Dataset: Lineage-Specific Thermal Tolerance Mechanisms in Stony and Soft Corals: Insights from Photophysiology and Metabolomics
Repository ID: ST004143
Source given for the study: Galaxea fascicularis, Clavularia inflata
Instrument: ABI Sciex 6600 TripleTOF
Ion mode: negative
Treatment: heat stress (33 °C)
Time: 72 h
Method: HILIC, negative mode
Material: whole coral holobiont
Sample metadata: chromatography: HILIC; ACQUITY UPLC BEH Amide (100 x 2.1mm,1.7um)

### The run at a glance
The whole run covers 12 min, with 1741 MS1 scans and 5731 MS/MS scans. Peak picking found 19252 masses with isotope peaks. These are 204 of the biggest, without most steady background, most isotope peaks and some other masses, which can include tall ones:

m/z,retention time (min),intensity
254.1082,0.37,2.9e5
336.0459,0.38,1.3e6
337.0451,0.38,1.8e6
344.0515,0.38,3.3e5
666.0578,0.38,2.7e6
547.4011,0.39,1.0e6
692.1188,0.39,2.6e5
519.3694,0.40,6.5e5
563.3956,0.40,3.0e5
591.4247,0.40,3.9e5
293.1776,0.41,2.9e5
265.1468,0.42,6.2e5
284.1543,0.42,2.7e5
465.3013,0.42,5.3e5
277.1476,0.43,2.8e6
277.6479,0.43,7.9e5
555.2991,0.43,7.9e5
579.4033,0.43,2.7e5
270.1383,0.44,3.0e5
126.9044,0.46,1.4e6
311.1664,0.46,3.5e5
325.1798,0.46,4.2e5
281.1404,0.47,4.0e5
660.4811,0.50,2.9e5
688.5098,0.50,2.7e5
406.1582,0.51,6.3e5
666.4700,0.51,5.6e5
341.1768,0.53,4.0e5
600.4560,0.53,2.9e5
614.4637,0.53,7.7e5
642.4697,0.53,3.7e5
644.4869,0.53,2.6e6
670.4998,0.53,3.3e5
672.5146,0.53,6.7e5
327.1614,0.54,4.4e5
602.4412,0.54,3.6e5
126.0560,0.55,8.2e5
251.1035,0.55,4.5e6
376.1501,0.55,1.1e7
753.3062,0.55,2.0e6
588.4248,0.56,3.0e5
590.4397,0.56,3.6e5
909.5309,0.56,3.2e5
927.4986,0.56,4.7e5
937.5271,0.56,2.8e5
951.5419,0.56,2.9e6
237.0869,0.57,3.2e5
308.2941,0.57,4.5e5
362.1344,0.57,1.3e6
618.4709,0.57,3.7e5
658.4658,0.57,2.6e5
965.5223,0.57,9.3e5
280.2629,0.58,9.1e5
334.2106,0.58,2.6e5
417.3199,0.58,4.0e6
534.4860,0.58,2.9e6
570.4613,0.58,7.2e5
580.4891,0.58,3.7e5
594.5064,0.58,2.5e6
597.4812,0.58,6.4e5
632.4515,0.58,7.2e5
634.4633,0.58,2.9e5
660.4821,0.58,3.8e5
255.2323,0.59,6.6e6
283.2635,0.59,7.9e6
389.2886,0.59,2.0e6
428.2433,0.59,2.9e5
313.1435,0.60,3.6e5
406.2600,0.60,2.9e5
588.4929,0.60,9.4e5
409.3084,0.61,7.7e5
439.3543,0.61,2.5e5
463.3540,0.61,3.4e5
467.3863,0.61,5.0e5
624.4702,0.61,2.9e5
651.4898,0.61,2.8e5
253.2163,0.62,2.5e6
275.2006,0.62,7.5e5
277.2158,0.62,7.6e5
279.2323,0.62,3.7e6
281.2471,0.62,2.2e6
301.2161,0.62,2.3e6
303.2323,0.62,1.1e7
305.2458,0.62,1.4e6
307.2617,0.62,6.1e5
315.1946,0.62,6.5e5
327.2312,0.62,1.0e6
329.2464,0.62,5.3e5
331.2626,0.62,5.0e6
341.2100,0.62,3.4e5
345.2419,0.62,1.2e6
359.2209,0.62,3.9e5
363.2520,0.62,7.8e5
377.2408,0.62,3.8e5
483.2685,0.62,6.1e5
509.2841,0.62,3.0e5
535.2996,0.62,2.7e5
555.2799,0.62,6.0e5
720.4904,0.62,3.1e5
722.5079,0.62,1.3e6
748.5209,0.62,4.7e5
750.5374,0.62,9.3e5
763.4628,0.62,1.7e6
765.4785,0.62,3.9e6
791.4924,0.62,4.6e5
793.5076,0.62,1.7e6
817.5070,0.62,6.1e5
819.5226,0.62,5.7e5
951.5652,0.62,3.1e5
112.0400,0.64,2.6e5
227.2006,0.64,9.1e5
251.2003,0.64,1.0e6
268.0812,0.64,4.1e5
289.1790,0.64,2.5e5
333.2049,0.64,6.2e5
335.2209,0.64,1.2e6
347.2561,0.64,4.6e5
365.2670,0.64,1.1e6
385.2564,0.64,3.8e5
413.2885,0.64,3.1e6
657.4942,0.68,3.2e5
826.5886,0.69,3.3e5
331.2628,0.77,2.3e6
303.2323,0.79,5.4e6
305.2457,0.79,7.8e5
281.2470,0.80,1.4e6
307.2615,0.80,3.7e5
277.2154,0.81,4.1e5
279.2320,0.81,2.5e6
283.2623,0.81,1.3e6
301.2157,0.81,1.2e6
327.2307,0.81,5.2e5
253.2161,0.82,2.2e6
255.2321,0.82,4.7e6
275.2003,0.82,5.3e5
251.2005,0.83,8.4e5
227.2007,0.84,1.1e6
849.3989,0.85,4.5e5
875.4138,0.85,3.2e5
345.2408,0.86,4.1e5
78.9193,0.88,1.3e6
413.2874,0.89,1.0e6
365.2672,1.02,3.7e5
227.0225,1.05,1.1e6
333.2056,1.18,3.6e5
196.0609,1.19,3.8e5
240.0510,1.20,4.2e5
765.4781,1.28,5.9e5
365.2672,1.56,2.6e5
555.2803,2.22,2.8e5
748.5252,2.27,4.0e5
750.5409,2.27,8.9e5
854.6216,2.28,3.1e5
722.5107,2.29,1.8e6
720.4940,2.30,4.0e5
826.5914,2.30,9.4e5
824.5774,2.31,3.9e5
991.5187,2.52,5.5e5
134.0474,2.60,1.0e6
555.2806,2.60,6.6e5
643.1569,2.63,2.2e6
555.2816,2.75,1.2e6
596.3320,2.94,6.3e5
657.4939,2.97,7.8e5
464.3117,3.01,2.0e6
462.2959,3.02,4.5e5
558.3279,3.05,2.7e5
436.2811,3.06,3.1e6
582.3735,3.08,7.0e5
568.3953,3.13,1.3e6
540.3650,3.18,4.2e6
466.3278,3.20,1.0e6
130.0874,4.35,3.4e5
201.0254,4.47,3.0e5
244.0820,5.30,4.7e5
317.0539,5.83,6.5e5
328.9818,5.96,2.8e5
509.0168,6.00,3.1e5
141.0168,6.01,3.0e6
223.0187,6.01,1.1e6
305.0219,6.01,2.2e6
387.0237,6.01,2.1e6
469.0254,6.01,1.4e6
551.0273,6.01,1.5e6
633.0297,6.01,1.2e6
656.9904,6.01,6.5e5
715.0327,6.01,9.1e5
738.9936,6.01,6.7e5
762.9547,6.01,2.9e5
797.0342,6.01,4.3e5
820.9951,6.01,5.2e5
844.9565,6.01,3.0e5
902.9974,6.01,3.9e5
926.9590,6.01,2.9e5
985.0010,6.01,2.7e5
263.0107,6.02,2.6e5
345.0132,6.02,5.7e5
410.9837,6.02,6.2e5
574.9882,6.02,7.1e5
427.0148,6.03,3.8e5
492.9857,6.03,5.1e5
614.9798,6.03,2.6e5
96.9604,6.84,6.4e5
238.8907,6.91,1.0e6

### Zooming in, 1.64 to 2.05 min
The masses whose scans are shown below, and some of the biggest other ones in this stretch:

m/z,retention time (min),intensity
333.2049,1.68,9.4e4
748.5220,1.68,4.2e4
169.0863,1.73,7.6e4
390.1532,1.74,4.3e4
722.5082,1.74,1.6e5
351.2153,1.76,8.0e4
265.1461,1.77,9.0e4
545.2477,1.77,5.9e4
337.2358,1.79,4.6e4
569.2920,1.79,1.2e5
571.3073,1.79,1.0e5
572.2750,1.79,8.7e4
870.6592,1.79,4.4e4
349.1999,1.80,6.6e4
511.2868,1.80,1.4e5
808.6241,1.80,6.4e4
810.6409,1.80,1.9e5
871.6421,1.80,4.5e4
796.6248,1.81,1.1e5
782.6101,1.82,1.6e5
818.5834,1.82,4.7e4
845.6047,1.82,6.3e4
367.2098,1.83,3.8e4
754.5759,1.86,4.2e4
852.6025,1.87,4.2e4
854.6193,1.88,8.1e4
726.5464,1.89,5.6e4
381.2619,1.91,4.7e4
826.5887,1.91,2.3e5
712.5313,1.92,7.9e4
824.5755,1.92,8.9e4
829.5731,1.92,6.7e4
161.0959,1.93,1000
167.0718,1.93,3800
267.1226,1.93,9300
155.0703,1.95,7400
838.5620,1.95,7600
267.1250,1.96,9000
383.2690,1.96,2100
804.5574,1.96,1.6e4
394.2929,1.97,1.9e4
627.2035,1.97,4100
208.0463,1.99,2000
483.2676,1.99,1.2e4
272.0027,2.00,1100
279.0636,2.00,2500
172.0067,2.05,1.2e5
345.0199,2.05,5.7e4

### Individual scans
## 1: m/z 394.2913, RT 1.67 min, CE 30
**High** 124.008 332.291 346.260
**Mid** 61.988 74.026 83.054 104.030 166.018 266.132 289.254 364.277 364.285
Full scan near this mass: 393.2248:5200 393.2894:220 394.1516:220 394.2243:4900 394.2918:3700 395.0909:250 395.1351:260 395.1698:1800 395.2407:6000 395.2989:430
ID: Ion formula probably C23H40NO4-. The spectrum may be mixed.

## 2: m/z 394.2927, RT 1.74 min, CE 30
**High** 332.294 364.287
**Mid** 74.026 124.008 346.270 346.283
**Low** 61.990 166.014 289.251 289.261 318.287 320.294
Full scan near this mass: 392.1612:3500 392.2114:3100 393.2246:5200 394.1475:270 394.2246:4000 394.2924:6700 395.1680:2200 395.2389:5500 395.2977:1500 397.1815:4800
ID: Likely formula C23H41NO4 ([M-H]-, ion C23H40NO4-). Class: Carboxylic acids and derivatives.
Annotated peaks: 364.287 C22H38NO3- (CH2O lost); 332.294 C22H38NO- (CH2O3 lost); 320.294 C21H38NO- (C2H2O3 lost); 74.026 C2H4NO2-

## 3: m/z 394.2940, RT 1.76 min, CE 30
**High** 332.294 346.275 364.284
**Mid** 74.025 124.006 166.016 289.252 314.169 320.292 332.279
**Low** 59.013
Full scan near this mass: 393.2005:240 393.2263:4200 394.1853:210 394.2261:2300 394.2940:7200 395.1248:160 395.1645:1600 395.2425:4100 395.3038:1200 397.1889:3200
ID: Likely formula C23H41NO4 ([M-H]-, ion C23H40NO4-). Class: Carboxylic acids and derivatives.
Annotated peaks: 364.284 C22H38NO3- (CH2O lost); 346.275 C22H36NO2- (CH4O2 lost); 332.294 C22H38NO- (CH2O3 lost); 320.292 C21H38NO- (C2H2O3 lost); 289.252 C20H33O-; 74.025 C2H4NO2-; 59.013 C2H3O2-

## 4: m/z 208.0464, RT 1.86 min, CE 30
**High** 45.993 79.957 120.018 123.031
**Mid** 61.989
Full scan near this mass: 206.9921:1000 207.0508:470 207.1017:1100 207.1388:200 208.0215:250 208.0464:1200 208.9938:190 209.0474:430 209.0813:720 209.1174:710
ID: Losses from the precursor: C6H10O4 to 61.989, C6H10O5 to 45.993.

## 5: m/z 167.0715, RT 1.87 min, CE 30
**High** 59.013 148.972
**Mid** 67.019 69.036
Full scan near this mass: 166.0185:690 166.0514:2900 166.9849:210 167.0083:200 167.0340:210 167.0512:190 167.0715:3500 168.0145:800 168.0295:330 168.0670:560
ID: Likely formula C9H12O3 ([M-H]-, ion C9H11O3-). Much of the strong signal is not assigned to this ion.

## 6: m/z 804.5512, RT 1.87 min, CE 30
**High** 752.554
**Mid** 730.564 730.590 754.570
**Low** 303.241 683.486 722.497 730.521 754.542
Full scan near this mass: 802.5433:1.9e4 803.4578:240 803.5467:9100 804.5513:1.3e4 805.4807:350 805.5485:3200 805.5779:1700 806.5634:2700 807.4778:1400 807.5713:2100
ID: Ion formula probably C46H79NO8P-. Another ion of the same compound would help confirm this.

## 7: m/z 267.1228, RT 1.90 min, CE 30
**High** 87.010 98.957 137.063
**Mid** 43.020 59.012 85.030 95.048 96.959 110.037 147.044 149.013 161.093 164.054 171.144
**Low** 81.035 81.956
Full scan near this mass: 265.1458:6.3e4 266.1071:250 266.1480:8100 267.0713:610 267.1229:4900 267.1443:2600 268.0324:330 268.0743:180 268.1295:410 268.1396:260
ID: Ion formula probably C14H19O5-. Much of the strong signal is not assigned to this ion.

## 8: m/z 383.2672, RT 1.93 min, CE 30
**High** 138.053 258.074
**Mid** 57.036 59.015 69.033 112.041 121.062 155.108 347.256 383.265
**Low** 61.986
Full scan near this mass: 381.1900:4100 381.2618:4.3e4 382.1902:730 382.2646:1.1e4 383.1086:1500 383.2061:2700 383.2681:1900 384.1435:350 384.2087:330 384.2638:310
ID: Fragments with one fitting formula: 112.041 C5H6NO2-, 59.015 C2H3O2-. The spectrum may be mixed.

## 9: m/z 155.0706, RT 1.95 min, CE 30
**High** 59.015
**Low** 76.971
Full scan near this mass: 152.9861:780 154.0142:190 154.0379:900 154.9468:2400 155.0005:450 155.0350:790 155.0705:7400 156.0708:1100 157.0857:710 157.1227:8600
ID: Composition C8H11O3-; not identified further.
Annotated peaks: 59.015 C2H3O2- (C6H8O lost)

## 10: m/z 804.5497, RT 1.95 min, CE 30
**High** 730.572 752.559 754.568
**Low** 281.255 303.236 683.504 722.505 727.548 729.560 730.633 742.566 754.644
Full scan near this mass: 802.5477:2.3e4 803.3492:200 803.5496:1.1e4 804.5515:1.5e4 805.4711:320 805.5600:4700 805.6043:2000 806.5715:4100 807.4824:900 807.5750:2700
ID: Ion formula probably C46H79NO8P-.

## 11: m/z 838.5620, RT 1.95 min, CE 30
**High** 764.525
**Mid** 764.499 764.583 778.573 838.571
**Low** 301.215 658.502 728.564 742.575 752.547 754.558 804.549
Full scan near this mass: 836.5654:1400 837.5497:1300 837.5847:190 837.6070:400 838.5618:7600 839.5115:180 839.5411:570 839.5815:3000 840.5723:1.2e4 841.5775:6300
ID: Ion formula probably C46H81NO10P-.
Annotated peaks: 301.215 C20H29O2-

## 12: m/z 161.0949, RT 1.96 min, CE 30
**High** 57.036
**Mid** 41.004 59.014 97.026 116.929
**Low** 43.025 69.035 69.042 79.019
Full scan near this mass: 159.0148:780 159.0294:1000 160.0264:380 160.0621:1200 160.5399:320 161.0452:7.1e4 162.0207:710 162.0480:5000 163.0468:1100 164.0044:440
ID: Tentative formulas, best first: C11H13O- 0.66. If right, neutral C11H14O, [M-H]-. Under C11H13O-: peaks explained: 69.035 C4H5O-, 57.036 C3H5O-, 41.004 C2HO-. The spectrum may be mixed.

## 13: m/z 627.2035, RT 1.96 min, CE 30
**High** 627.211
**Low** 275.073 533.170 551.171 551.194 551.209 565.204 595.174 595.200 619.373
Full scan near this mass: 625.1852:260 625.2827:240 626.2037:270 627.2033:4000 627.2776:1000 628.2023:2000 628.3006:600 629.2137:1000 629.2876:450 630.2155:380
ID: Tentative formulas, best first: C27H35N2O15- 0.11.

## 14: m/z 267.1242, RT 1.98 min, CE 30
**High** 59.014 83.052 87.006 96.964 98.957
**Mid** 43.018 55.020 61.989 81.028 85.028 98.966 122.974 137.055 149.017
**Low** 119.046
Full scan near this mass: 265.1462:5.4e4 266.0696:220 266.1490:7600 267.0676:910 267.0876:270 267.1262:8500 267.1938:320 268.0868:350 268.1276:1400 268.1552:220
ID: Fragments with one fitting formula: 59.014 C2H3O2-, 55.020 C3H3O-, 43.018 C2H3O-.

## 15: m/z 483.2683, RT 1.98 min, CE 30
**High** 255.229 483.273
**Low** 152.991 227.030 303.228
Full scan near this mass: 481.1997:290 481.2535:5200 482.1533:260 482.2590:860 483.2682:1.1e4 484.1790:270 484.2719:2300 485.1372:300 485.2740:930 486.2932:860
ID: A weak lead: LPG 16:0, C22H45O9P, [M-H]-. Much of the strong signal is not assigned to this ion.

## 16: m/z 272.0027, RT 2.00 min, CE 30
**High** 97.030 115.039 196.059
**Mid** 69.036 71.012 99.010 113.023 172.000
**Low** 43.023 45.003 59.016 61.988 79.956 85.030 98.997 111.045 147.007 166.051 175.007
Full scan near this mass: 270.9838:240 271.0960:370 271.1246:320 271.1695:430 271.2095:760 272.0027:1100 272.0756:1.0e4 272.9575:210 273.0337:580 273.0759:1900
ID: Ion formula probably C10H10NO4S2-. A better scan would help confirm this. The spectrum may be mixed.
Annotated peaks: 175.007 C6H7O4S- (C4H3NS lost); 166.051 C8H8NO3-; 115.039 C5H7O3-; 113.023 C5H5O3-; 111.045 C6H7O2-; 99.010 C4H3O3-; 97.030 C5H5O2-; 85.030 C4H5O2-; 71.012 C3H3O2-

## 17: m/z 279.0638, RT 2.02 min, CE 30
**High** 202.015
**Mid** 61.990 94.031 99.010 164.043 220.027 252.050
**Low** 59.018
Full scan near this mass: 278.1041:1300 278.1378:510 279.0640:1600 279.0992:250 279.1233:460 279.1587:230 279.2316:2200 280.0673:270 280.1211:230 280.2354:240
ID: Ion formula probably C9H15N2O6S-. A better scan would help confirm this. Much of the strong signal is not assigned to this ion. The spectrum may be mixed.

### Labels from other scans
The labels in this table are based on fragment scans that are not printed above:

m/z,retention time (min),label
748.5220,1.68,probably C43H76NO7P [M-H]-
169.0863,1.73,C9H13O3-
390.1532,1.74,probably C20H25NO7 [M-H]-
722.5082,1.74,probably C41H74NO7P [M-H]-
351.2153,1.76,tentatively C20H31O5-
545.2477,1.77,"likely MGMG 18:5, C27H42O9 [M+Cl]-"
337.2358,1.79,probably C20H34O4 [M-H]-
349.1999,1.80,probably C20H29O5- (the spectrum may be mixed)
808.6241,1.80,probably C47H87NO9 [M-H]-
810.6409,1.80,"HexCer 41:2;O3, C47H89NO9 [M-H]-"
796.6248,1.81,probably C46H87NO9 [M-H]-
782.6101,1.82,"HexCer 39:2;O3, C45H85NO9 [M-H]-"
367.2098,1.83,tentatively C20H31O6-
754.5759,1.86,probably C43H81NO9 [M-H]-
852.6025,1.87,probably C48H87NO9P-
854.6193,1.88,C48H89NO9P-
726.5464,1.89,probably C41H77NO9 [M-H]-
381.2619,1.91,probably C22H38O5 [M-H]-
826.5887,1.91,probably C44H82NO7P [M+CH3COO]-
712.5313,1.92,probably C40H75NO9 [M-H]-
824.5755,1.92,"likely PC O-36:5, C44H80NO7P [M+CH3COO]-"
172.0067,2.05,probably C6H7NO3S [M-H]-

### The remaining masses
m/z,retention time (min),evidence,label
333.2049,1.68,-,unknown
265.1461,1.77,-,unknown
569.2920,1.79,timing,probably [M+CH3COO]- of the molecule that gives 545.2477 (likely MGMG 18:5)
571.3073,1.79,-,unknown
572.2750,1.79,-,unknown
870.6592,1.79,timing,probably [M+CH3COO]- of the molecule that gives 810.6409 (HexCer 41:2;O3)
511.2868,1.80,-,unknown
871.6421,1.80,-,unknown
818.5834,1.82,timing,probably [M+Cl]- of the molecule that gives 782.6101 (HexCer 39:2;O3)
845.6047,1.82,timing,probably [M+NO3]- of the molecule that gives 782.6101 (HexCer 39:2;O3)
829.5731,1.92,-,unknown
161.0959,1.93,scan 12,unknown
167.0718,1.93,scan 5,probably C9H12O3 [M-H]- (the spectrum may be mixed)
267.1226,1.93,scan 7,tentatively C14H19O5- (the spectrum may be mixed)
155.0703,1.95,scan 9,C8H11O3-
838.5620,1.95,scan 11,tentatively C46H81NO10P-
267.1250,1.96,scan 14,unknown
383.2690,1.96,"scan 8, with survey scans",probably an isotope peak of 381.2619
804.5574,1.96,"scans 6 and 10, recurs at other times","tentatively C46H79NO8P- (perhaps background, or a peak's tail)"
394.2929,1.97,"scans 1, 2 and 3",probably C23H41NO4 [M-H]-
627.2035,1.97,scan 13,unknown
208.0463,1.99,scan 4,unknown
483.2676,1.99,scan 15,"tentatively LPG 16:0, C22H45O9P [M-H]- (the spectrum may be mixed)"
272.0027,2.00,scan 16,tentatively C10H10NO4S2- (the spectrum may be mixed)
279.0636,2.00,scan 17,tentatively C9H15N2O6S- (the spectrum may be mixed)
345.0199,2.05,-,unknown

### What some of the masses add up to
- At 1.77 min, 2 masses probably come from one molecule, likely MGMG 18:5 (C27H42O9): 545.2477 [M+Cl]- and 569.2920 [M+CH3COO]-.
- At 1.80 min, 2 masses probably come from one molecule, HexCer 41:2;O3 (C47H89NO9): 810.6409 [M-H]- and 870.6592 [M+CH3COO]-.
- At 1.82 min, 3 masses probably come from one molecule, HexCer 39:2;O3 (C45H85NO9): 782.6101 [M-H]-, 818.5834 [M+Cl]- and 845.6047 [M+NO3]-.